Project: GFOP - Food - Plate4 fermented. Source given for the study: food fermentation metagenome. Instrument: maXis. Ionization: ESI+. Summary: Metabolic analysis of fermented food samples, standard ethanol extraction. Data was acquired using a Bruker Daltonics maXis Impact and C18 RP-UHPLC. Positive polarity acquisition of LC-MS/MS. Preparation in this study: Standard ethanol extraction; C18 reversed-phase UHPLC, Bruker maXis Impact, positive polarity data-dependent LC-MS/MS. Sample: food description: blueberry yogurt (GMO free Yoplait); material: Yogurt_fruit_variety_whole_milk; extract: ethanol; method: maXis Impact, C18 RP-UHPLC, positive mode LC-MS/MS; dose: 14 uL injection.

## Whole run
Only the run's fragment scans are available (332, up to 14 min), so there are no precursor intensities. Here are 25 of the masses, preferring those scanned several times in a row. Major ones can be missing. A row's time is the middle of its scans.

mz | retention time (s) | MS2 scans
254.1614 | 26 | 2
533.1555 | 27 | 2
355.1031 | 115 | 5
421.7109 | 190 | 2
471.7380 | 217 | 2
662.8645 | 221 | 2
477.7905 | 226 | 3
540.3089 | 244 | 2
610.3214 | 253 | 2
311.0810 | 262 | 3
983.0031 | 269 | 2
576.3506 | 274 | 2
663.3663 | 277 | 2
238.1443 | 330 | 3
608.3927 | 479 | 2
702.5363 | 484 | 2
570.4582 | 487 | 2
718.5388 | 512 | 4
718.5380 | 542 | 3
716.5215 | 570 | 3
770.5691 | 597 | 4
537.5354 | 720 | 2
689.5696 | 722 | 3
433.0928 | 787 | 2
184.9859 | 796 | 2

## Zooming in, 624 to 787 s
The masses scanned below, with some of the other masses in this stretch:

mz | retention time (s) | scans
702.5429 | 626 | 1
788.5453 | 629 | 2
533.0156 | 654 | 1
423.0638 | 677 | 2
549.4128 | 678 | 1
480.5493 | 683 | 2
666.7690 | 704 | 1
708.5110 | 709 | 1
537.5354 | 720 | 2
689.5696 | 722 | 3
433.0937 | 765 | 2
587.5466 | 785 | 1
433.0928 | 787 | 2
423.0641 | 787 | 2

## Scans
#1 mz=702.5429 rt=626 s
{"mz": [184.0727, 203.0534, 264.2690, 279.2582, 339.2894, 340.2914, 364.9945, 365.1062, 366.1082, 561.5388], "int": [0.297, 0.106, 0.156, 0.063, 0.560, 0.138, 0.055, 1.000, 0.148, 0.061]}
Best ion formula, uncertain: C39H77NO7P+.

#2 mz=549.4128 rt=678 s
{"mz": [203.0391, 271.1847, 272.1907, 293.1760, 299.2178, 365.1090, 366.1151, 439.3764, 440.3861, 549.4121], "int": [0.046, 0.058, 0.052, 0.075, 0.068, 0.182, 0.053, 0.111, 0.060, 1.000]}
Best ion formula, uncertain: C31H58NaO6+.

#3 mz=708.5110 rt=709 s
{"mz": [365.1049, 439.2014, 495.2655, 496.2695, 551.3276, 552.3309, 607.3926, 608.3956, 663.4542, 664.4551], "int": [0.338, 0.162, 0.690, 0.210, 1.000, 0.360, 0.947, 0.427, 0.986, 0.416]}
Losses from the precursor: C2H7N to 663.4542. Ranked ion formulas (unconfirmed): C46H66N3O3+, score 0.12. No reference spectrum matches.

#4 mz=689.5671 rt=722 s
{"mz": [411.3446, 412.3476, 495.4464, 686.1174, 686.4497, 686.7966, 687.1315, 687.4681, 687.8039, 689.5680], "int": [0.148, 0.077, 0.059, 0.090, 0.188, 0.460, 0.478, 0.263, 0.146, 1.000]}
Best ion formula, uncertain: C41H78NaO6+. Much of the strong signal is not assigned to this ion.

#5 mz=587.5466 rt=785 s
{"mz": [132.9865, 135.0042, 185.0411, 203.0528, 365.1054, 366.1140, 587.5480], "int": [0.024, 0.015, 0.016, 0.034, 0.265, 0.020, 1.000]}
Best ion formula, uncertain: C36H72N2NaO2+. Another ion of the same compound would help confirm this.

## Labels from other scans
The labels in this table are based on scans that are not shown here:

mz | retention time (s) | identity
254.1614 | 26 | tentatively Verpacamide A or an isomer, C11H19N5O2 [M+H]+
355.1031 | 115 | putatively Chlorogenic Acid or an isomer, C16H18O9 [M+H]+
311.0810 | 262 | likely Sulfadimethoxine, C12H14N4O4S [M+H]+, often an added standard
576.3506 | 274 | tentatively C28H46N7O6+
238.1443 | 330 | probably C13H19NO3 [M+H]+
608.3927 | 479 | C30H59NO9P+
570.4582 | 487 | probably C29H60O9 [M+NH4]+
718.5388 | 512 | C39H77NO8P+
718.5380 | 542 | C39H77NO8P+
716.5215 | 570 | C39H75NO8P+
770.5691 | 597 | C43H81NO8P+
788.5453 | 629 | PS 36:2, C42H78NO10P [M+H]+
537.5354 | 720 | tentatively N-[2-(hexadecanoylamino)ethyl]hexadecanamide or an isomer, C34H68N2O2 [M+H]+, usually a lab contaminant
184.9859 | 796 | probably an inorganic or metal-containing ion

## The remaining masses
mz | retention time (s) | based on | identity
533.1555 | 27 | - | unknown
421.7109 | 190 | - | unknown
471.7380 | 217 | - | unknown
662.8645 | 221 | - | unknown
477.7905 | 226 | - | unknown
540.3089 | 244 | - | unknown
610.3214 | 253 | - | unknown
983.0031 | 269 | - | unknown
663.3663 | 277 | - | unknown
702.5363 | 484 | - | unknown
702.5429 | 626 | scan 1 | tentatively C39H77NO7P+
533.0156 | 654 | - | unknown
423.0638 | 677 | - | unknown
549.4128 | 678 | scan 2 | tentatively C31H58NaO6+
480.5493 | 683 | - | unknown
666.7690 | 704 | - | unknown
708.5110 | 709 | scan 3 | unknown
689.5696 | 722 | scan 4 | tentatively C41H78NaO6+ (the spectrum may be mixed)
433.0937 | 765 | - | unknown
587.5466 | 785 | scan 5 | tentatively C36H72N2NaO2+
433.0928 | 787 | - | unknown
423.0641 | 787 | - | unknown